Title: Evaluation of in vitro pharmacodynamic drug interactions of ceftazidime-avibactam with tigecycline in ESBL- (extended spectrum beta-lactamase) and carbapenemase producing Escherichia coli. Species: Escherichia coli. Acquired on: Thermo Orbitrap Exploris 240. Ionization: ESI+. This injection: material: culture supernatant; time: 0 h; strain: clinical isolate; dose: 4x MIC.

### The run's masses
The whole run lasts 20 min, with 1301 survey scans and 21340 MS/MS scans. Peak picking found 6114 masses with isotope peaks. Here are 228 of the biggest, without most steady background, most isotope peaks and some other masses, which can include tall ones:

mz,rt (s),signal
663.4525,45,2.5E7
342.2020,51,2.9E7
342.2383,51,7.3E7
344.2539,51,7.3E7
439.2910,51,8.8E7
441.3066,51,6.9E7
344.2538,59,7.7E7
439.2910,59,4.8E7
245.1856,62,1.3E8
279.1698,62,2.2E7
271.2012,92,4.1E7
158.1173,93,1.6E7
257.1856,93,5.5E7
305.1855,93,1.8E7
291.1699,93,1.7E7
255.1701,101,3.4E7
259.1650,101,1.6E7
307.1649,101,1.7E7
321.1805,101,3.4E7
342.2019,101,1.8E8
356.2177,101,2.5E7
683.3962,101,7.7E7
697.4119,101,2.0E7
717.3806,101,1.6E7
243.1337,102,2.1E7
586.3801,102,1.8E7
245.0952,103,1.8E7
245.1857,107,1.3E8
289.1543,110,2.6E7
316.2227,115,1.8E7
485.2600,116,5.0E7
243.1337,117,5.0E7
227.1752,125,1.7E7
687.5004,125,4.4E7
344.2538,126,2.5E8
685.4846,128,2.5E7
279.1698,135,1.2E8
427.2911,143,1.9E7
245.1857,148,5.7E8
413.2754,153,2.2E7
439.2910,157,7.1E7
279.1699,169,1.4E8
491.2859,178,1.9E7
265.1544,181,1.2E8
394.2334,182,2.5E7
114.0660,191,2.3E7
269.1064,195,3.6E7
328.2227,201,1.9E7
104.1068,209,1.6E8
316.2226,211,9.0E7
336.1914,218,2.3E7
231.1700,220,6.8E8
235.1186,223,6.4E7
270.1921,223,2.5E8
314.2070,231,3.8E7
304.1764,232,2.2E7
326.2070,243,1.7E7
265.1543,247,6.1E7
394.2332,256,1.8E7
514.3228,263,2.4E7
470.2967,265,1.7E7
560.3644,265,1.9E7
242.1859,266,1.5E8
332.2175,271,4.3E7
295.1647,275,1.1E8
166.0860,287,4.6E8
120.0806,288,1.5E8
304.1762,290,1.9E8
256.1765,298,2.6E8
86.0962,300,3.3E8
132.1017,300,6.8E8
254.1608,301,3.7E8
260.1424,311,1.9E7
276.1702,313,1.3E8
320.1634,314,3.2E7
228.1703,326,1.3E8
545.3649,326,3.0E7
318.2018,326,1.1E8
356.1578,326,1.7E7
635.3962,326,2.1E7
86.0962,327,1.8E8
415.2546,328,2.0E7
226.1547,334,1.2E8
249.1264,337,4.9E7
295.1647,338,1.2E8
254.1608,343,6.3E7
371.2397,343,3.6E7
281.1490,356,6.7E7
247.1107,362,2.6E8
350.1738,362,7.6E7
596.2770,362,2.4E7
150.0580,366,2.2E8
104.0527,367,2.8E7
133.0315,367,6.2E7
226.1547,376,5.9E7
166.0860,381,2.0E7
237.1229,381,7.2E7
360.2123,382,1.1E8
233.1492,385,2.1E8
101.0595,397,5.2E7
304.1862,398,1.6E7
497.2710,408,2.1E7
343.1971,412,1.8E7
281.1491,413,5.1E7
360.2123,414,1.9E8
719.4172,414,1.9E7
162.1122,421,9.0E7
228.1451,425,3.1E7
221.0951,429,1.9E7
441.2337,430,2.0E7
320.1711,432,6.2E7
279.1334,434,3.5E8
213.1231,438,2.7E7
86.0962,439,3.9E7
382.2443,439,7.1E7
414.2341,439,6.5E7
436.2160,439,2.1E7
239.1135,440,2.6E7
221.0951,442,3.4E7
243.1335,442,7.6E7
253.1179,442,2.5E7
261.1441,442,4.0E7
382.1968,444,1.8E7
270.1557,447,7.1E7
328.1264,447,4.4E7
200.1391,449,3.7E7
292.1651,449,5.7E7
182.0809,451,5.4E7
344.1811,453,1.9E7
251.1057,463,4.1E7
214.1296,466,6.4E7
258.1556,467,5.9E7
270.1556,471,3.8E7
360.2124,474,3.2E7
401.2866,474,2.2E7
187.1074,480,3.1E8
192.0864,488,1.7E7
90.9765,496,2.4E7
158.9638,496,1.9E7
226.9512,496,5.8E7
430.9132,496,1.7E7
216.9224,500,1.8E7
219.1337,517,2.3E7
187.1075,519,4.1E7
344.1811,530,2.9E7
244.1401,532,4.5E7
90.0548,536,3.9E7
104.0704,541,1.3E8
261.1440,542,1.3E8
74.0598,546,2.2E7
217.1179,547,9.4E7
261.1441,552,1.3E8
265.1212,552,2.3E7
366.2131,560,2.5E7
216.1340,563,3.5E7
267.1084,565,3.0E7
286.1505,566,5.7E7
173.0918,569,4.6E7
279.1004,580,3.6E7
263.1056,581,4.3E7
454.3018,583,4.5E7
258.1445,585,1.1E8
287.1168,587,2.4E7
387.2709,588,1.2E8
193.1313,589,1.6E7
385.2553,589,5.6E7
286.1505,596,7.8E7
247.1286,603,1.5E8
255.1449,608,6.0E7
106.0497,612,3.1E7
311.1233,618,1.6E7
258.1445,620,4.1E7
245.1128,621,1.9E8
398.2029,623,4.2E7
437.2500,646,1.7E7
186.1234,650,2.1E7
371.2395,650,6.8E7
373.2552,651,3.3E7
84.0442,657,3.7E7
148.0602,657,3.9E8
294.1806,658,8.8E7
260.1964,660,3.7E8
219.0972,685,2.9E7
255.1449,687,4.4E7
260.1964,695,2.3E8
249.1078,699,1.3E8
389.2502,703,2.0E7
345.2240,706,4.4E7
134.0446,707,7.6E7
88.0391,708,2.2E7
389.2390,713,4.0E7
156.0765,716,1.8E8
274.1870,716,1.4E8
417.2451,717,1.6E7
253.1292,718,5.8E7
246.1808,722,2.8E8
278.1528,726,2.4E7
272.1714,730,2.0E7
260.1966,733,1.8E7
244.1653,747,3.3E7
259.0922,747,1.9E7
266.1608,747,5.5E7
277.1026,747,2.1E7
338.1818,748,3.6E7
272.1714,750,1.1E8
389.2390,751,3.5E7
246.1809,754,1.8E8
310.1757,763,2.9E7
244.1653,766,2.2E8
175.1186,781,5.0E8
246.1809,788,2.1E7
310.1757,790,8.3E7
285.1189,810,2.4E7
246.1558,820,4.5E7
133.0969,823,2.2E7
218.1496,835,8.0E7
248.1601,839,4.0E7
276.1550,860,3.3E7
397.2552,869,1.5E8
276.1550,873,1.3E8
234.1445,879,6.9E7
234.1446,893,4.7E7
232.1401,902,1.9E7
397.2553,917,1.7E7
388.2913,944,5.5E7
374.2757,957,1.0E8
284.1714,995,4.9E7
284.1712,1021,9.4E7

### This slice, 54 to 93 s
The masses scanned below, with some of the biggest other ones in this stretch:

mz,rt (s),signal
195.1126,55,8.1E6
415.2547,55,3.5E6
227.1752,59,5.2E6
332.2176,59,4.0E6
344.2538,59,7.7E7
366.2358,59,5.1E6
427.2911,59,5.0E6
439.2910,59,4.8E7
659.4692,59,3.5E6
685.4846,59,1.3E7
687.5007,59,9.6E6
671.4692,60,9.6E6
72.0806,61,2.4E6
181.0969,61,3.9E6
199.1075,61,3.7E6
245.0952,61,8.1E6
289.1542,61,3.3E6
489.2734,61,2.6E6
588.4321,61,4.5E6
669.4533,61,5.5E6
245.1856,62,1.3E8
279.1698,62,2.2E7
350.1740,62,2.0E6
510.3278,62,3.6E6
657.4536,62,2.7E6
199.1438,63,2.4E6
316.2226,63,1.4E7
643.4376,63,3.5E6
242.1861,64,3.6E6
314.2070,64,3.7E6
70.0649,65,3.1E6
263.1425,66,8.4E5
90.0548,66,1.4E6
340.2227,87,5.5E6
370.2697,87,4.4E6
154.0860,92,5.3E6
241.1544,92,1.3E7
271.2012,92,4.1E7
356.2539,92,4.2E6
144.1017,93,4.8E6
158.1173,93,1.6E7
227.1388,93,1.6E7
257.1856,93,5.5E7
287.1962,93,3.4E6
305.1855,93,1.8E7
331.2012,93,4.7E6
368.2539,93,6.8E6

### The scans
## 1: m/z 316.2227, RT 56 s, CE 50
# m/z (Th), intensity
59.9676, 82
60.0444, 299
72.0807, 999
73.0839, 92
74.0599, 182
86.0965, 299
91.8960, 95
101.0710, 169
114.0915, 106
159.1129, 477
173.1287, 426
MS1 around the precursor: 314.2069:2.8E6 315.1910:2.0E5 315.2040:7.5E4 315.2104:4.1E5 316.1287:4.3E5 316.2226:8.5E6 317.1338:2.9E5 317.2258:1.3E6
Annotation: Likely formula C15H29N3O4 ([M+H]+, ion C15H30N3O4+). Confidence 0.74.
Peak formulas, by exact mass: 60.0444: C2H6NO+; 72.0807: C4H10N+; 74.0599: C3H8NO+; 86.0965: C5H12N+; 101.0710: C4H9N2O+; 114.0915: C6H12NO+; 159.1129: C7H15N2O2+; 173.1287: C8H17N2O2+

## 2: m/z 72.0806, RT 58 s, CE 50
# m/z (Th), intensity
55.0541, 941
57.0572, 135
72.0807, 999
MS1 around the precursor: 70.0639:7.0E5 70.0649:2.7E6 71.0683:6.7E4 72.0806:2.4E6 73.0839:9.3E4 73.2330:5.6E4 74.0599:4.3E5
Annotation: The ion is C4H10N+. Possibly formed in the source. Confidence 1.00.
Peak formulas, by exact mass: 55.0541: C4H7+ (NH3 lost); 72.0807: C4H10N+ (precursor)

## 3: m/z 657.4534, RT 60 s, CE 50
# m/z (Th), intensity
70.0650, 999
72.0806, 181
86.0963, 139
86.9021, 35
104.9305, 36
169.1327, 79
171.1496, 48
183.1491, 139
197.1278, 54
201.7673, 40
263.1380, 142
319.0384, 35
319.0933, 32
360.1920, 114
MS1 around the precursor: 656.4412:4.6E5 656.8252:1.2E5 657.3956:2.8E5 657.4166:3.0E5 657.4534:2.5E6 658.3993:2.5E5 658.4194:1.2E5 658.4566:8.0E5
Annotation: Fragments with one fitting formula: 86.0963 C5H12N+, 72.0806 C4H10N+, 70.0650 C4H8N+. Possible markers: 70.0650 (proline immonium).

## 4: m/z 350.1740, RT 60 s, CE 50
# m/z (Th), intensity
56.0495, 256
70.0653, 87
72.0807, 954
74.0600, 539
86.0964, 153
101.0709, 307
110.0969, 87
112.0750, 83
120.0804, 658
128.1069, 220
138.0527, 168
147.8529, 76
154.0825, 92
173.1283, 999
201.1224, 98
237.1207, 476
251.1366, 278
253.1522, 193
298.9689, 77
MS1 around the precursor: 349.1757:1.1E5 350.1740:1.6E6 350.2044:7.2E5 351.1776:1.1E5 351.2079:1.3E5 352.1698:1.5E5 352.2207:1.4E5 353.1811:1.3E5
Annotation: Best ion formula, uncertain: C14H28N3O5S+. Confidence 0.57.
Peak formulas, by exact mass: 56.0495: C3H6N+; 70.0653: C4H8N+; 72.0807: C4H10N+; 74.0600: C3H8NO+; 86.0964: C5H12N+; 101.0709: C4H9N2O+; 110.0969: C7H12N+; 112.0750: C6H10NO+; 120.0804: C8H10N+; 128.1069: C7H14NO+; 154.0825: C3H12N3O4+; 173.1283: C8H17N2O2+; 201.1224: C9H17N2O3+

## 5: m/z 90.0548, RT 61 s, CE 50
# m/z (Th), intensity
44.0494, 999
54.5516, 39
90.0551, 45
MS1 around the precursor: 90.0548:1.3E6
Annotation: Likely formula C3H7NO2 ([M+H]+, ion C3H8NO2+). Confidence 0.92. Likely class: Carboxylic acids and derivatives. This scan alone may not settle the call.
Chance of each structure for C3H7NO2 [M+H]+: Alanine, CC(N)C(=O)O: 0.46; Sarcosine, CNCC(=O)O: 0.12; not listed: 0.42
Peak formulas, by exact mass: 44.0494: C2H6N+ (CH2O2 lost); 90.0551: C3H8NO2+ (precursor)

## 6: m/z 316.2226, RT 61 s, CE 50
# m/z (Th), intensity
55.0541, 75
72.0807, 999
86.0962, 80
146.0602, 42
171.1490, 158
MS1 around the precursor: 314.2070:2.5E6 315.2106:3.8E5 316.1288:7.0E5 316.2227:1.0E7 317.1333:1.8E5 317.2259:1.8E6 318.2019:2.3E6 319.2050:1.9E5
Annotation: [M+H]+ of C15H29N3O4; probably CC(C)C(N)C(=O)NC(C(=O)NC(C(=O)O)C(C)C)C(C)C or a near isomer. Confidence 0.77. Likely class: Polypeptides.
Peak formulas, by exact mass: 55.0541: C4H7+; 72.0807: C4H10N+; 86.0962: C5H12N+; 146.0602: C9H8NO+; 171.1490: C9H19N2O+

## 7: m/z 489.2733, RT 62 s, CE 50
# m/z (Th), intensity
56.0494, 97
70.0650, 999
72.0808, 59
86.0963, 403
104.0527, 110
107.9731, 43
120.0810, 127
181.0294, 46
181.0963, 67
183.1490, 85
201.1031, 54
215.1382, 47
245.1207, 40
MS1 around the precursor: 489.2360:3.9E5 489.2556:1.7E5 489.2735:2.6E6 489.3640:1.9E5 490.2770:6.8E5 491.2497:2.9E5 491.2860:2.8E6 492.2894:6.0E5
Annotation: Fragments with one fitting formula: 120.0810 C8H10N+, 86.0963 C5H12N+, 72.0808 C4H10N+, 70.0650 C4H8N+, 56.0494 C3H6N+. Possible markers: 86.0963 (leucine or isoleucine immonium), 70.0650 (proline immonium).

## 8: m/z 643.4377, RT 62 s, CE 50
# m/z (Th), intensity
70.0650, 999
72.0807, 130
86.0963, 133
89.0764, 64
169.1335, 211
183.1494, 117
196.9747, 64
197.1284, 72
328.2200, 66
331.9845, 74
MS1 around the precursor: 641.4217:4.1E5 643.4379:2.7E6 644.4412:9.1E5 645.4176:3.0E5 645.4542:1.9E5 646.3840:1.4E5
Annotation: Best ion formula, uncertain: C31H59N6O8+. Confidence 0.57.
Peak formulas, by exact mass: 70.0650: C4H8N+; 72.0807: C4H10N+; 86.0963: C5H12N+; 169.1335: C9H17N2O+; 183.1494: C10H19N2O+; 197.1284: C10H17N2O2+

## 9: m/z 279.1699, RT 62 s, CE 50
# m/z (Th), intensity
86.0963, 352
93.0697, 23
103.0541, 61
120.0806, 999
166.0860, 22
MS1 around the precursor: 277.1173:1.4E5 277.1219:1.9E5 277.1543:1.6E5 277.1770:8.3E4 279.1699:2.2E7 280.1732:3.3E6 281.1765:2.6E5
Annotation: [M+H]+ of C15H22N2O3; a weak lead is H-Phe-Leu-OH, CC(C)CC(NC(=O)C(N)Cc1ccccc1)C(=O)O or something close to it. Confidence 0.55. Likely class: Carboxylic acids and derivatives.
Peak formulas, by exact mass: 86.0963: C5H12N+; 103.0541: C8H7+; 120.0806: C8H10N+

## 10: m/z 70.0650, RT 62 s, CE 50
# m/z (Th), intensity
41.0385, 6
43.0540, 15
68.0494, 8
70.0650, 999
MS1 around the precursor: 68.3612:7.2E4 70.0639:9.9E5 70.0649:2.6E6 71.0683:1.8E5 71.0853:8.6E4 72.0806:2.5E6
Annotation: The ion is C4H8N+. Confidence 0.99.
Peak formulas, by exact mass: 41.0385: C3H5+ (CH3N lost); 43.0540: C3H7+ (HCN lost); 70.0650: C4H8N+ (precursor)

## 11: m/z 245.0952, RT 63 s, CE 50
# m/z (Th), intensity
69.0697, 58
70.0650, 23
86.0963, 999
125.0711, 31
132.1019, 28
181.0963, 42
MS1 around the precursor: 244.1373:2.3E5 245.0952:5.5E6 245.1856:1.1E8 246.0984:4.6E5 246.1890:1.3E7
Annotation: Likely formula C10H16N2O3S ([M+H]+, ion C10H17N2O3S+). Confidence 0.76. Likely class: Carboxylic acids and derivatives. The spectrum may be mixed.
Chance of each structure for C10H16N2O3S [M+H]+: Cyclo(L-Pro-OMet), C[S+]([O-])CCC1NC(=O)C2CCCN2C1=O: 0.15; not listed: 0.85
Peak formulas, by exact mass: 69.0697: C5H9+; 86.0963: C5H12N+; 181.0963: C9H13N2O2+ (CH4OS lost)

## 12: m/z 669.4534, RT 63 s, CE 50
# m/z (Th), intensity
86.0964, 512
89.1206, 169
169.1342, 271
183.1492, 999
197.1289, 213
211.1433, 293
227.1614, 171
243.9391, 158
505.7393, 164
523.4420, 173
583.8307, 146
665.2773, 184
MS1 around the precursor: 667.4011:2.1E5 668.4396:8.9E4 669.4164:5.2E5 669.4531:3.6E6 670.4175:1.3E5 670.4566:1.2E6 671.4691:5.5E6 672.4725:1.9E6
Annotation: Best ion formula, uncertain: C33H61N6O8+. Confidence 0.72.
Peak formulas, by exact mass: 86.0964: C5H12N+; 169.1342: C9H17N2O+; 183.1492: C10H19N2O+; 197.1289: C10H17N2O2+; 211.1433: C11H19N2O2+; 227.1614: C9H19N6O+

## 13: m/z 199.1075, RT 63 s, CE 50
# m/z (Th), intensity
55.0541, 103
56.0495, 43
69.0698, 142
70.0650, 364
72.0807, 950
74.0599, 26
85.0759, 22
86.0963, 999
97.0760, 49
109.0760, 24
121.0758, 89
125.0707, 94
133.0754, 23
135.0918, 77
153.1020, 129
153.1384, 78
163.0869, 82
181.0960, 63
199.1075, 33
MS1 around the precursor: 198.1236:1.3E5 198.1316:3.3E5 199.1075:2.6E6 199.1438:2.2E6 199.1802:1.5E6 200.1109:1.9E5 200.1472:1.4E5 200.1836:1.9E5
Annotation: Likely formula C9H14N2O3 ([M+H]+, ion C9H15N2O3+). Confidence 0.87. The spectrum may be mixed.
Peak formulas, by exact mass: 55.0541: C4H7+; 56.0495: C3H6N+; 69.0698: C5H9+; 70.0650: C4H8N+; 72.0807: C4H10N+; 86.0963: C5H12N+; 97.0760: C5H9N2+; 121.0758: C7H9N2+ (C2H6O3 lost); 125.0707: C6H9N2O+ (C3H6O2 lost); 135.0918: C8H11N2+ (CH2O2 + H2O lost); 153.1020: C8H13N2O+ (CH2O2 lost); 163.0869: C9H11N2O+ (2 H2O lost); 181.0960: C9H13N2O2+ (H2O lost); 199.1075: C9H15N2O3+ (precursor)

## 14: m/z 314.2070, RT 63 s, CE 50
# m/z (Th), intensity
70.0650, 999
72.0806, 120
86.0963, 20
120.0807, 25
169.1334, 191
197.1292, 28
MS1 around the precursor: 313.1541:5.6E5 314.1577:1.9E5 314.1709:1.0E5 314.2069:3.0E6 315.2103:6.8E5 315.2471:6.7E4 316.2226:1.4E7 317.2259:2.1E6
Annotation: [M+H]+ of C15H27N3O4; a weak lead is Pro-Val-Val, CC(C)C(NC(=O)C(NC(=O)C1CCCN1)C(C)C)C(=O)O or something close to it. Confidence 0.67.
Peak formulas, by exact mass: 70.0650: C4H8N+; 72.0806: C4H10N+; 169.1334: C9H17N2O+

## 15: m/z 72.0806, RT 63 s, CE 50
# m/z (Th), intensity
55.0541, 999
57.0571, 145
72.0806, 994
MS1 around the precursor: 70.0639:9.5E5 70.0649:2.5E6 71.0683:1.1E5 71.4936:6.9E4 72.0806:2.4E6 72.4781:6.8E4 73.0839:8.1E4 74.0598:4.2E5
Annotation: The ion is C4H10N+. Possibly formed in the source. Confidence 1.00.
Peak formulas, by exact mass: 55.0541: C4H7+ (NH3 lost); 72.0806: C4H10N+ (precursor)

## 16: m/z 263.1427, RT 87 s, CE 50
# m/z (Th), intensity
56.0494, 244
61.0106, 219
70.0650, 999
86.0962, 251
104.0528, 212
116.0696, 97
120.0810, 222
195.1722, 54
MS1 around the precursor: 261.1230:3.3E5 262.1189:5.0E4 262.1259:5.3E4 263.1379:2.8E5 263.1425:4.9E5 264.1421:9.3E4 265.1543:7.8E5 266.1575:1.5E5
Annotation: Likely formula C11H22N2O3S ([M+H]+, ion C11H23N2O3S+). Confidence 0.99. Likely class: Carboxylic acids and derivatives.
Chance of each structure for C11H22N2O3S [M+H]+: methionylisoleucine, CCC(C)C(NC(=O)C(N)CCSC)C(=O)O: 0.42; not listed: 0.58
Peak formulas, by exact mass: 56.0494: C3H6N+; 61.0106: C2H5S+; 70.0650: C4H8N+; 86.0962: C5H12N+; 104.0528: C4H10NS+; 116.0696: C5H10NO2+; 120.0810: C8H10N+

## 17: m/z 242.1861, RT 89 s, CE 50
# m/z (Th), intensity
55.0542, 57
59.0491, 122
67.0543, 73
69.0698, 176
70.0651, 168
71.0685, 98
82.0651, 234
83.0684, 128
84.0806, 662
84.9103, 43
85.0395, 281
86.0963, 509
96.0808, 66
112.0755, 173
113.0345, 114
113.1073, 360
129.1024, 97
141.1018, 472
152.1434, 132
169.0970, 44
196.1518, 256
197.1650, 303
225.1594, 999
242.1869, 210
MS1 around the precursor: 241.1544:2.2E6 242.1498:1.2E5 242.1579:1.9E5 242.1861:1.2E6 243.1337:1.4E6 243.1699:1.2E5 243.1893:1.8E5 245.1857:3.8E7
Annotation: Likely formula C12H23N3O2 ([M+H]+, ion C12H24N3O2+). Confidence 0.72.
Chance of each structure for C12H23N3O2 [M+H]+: 3-(4-aminobutyl)-6-(2-methylpropyl)piperazine-2,5-dione, CC(C)CC1NC(=O)C(CCCCN)NC1=O: 0.34; 3-(4-aminobutyl)-6-[(2S)-butan-2-yl]piperazine-2,5-dione, CCC(C)C1NC(=O)C(CCCCN)NC1=O (in silico): 0.12; not listed: 0.54
Peak formulas, by exact mass: 55.0542: C4H7+; 59.0491: C3H7O+; 67.0543: C5H7+; 69.0698: C5H9+; 70.0651: C4H8N+; 82.0651: C5H8N+; 84.0806: C5H10N+; 85.0395: C3H5N2O+; 86.0963: C5H12N+; 96.0808: C6H10N+; 112.0755: C6H10NO+; 113.0345: C4H5N2O2+; 113.1073: C6H13N2+; 129.1024: C6H13N2O+; 141.1018: C7H13N2O+; 152.1434: C10H18N+ (C2H6N2O2 lost); 169.0970: C8H13N2O2+ (C4H11N lost); 197.1650: C11H21N2O+ (CH3NO lost); 225.1594: C12H21N2O2+ (NH3 lost); 242.1869: C12H24N3O2+ (precursor)

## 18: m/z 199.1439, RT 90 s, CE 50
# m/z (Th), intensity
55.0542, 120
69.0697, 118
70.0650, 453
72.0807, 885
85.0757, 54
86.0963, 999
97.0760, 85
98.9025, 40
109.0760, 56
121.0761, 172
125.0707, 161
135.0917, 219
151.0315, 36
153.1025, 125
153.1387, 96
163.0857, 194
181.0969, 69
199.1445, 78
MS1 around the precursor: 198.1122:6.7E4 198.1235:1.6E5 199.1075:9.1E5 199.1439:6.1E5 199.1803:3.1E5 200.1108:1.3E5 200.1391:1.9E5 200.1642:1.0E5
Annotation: The ion is C10H19N2O2+. Confidence 1.00.
Chance of each structure for C10H18N2O2 [M+H]+: 3,6-Diisopropylpiperazine-2,5-dione, CC(C)C1NC(=O)C(C(C)C)NC1=O: 0.22; 3-propan-2-yl-6-propylpiperazine-2,5-dione, CCCC1NC(=O)C(C(C)C)NC1=O: 0.14; not listed: 0.64
Peak formulas, by exact mass: 55.0542: C4H7+; 69.0697: C5H9+; 70.0650: C4H8N+; 72.0807: C4H10N+; 85.0757: C4H9N2+; 86.0963: C5H12N+; 97.0760: C5H9N2+; 109.0760: C6H9N2+ (C4H10O2 lost); 121.0761: C7H9N2+; 125.0707: C6H9N2O+ (C4H10O lost); 135.0917: C8H11N2+; 153.1025: C8H13N2O+ (C2H6O lost); 153.1387: C9H17N2+ (CH2O2 lost); 199.1445: C10H19N2O2+ (precursor)

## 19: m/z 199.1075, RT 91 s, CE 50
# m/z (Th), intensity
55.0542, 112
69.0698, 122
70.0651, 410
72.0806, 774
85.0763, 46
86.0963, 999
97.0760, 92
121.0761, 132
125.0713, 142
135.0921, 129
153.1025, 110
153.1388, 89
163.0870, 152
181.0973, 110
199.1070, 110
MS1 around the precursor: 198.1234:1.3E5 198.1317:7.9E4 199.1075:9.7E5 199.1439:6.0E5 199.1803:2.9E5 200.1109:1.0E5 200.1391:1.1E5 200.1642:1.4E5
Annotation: Likely formula C9H14N2O3 ([M+H]+, ion C9H15N2O3+). Confidence 0.87.
Peak formulas, by exact mass: 55.0542: C4H7+; 69.0698: C5H9+; 70.0651: C4H8N+; 72.0806: C4H10N+; 85.0763: C4H9N2+; 86.0963: C5H12N+; 97.0760: C5H9N2+; 121.0761: C7H9N2+ (C2H6O3 lost); 125.0713: C6H9N2O+ (C3H6O2 lost); 135.0921: C8H11N2+ (CH2O2 + H2O lost); 153.1025: C8H13N2O+ (CH2O2 lost); 163.0870: C9H11N2O+ (2 H2O lost); 181.0973: C9H13N2O2+ (H2O lost); 199.1070: C9H15N2O3+ (precursor)

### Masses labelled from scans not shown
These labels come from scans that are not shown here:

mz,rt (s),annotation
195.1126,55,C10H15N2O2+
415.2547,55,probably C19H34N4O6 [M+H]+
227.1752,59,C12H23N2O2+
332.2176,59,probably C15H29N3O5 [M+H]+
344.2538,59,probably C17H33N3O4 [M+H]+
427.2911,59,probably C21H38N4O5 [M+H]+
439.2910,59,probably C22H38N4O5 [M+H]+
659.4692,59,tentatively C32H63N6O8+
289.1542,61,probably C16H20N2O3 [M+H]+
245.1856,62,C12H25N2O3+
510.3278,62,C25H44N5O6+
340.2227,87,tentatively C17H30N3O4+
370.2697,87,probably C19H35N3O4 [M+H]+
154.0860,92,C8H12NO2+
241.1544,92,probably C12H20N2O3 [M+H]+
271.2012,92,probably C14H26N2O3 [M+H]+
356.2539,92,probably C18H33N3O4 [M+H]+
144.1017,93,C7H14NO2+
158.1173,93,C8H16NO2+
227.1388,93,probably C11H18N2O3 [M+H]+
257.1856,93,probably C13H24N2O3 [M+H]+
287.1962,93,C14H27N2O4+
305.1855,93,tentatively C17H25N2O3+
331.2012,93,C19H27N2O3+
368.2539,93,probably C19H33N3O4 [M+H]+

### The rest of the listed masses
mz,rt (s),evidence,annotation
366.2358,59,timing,probably [M+Na]+ of the molecule that gives 344.2538 (C17H33N3O4)
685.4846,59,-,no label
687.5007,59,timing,probably [2M+H]+ of the molecule that gives 344.2538 (C17H33N3O4)
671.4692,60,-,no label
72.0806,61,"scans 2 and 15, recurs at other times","C4H10N+ (perhaps background, or a peak's tail)"
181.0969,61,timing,probably [M+H-H2O]+ of the molecule that gives 199.1075 (C9H14N2O3)
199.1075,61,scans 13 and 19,probably C9H14N2O3 [M+H]+ (the spectrum may be mixed)
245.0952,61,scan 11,probably C10H16N2O3S [M+H]+ (the spectrum may be mixed)
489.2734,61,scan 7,no label
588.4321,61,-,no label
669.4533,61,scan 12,tentatively C33H61N6O8+
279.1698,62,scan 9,"tentatively H-Phe-Leu-OH or an isomer, C15H22N2O3 [M+H]+"
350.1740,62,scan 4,tentatively C14H28N3O5S+
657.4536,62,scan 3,no label
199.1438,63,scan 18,C10H19N2O2+
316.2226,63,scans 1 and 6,"likely CC(C)C(N)C(=O)NC(C(=O)NC(C(=O)O)C(C)C)C(C)C or an isomer, C15H29N3O4 [M+H]+"
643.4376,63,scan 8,tentatively C31H59N6O8+
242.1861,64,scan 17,probably C12H23N3O2 [M+H]+
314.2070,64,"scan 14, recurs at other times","tentatively Pro-Val-Val or an isomer, C15H27N3O4 [M+H]+ (perhaps background, or a peak's tail)"
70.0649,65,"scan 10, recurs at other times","C4H8N+ (perhaps background, or a peak's tail)"
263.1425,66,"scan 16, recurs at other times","probably C11H22N2O3S [M+H]+ (perhaps background, or a peak's tail)"
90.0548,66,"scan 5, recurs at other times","probably C3H7NO2 [M+H]+ (perhaps background, or a peak's tail)"

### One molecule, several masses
- At 59 s, 3 masses probably come from one molecule, C17H33N3O4: 344.2538 [M+H]+, 366.2358 [M+Na]+ and 687.5007 [2M+H]+.
- At 61 s, 2 masses probably come from one molecule, C9H14N2O3: 199.1075 [M+H]+ and 181.0969 [M+H-H2O]+.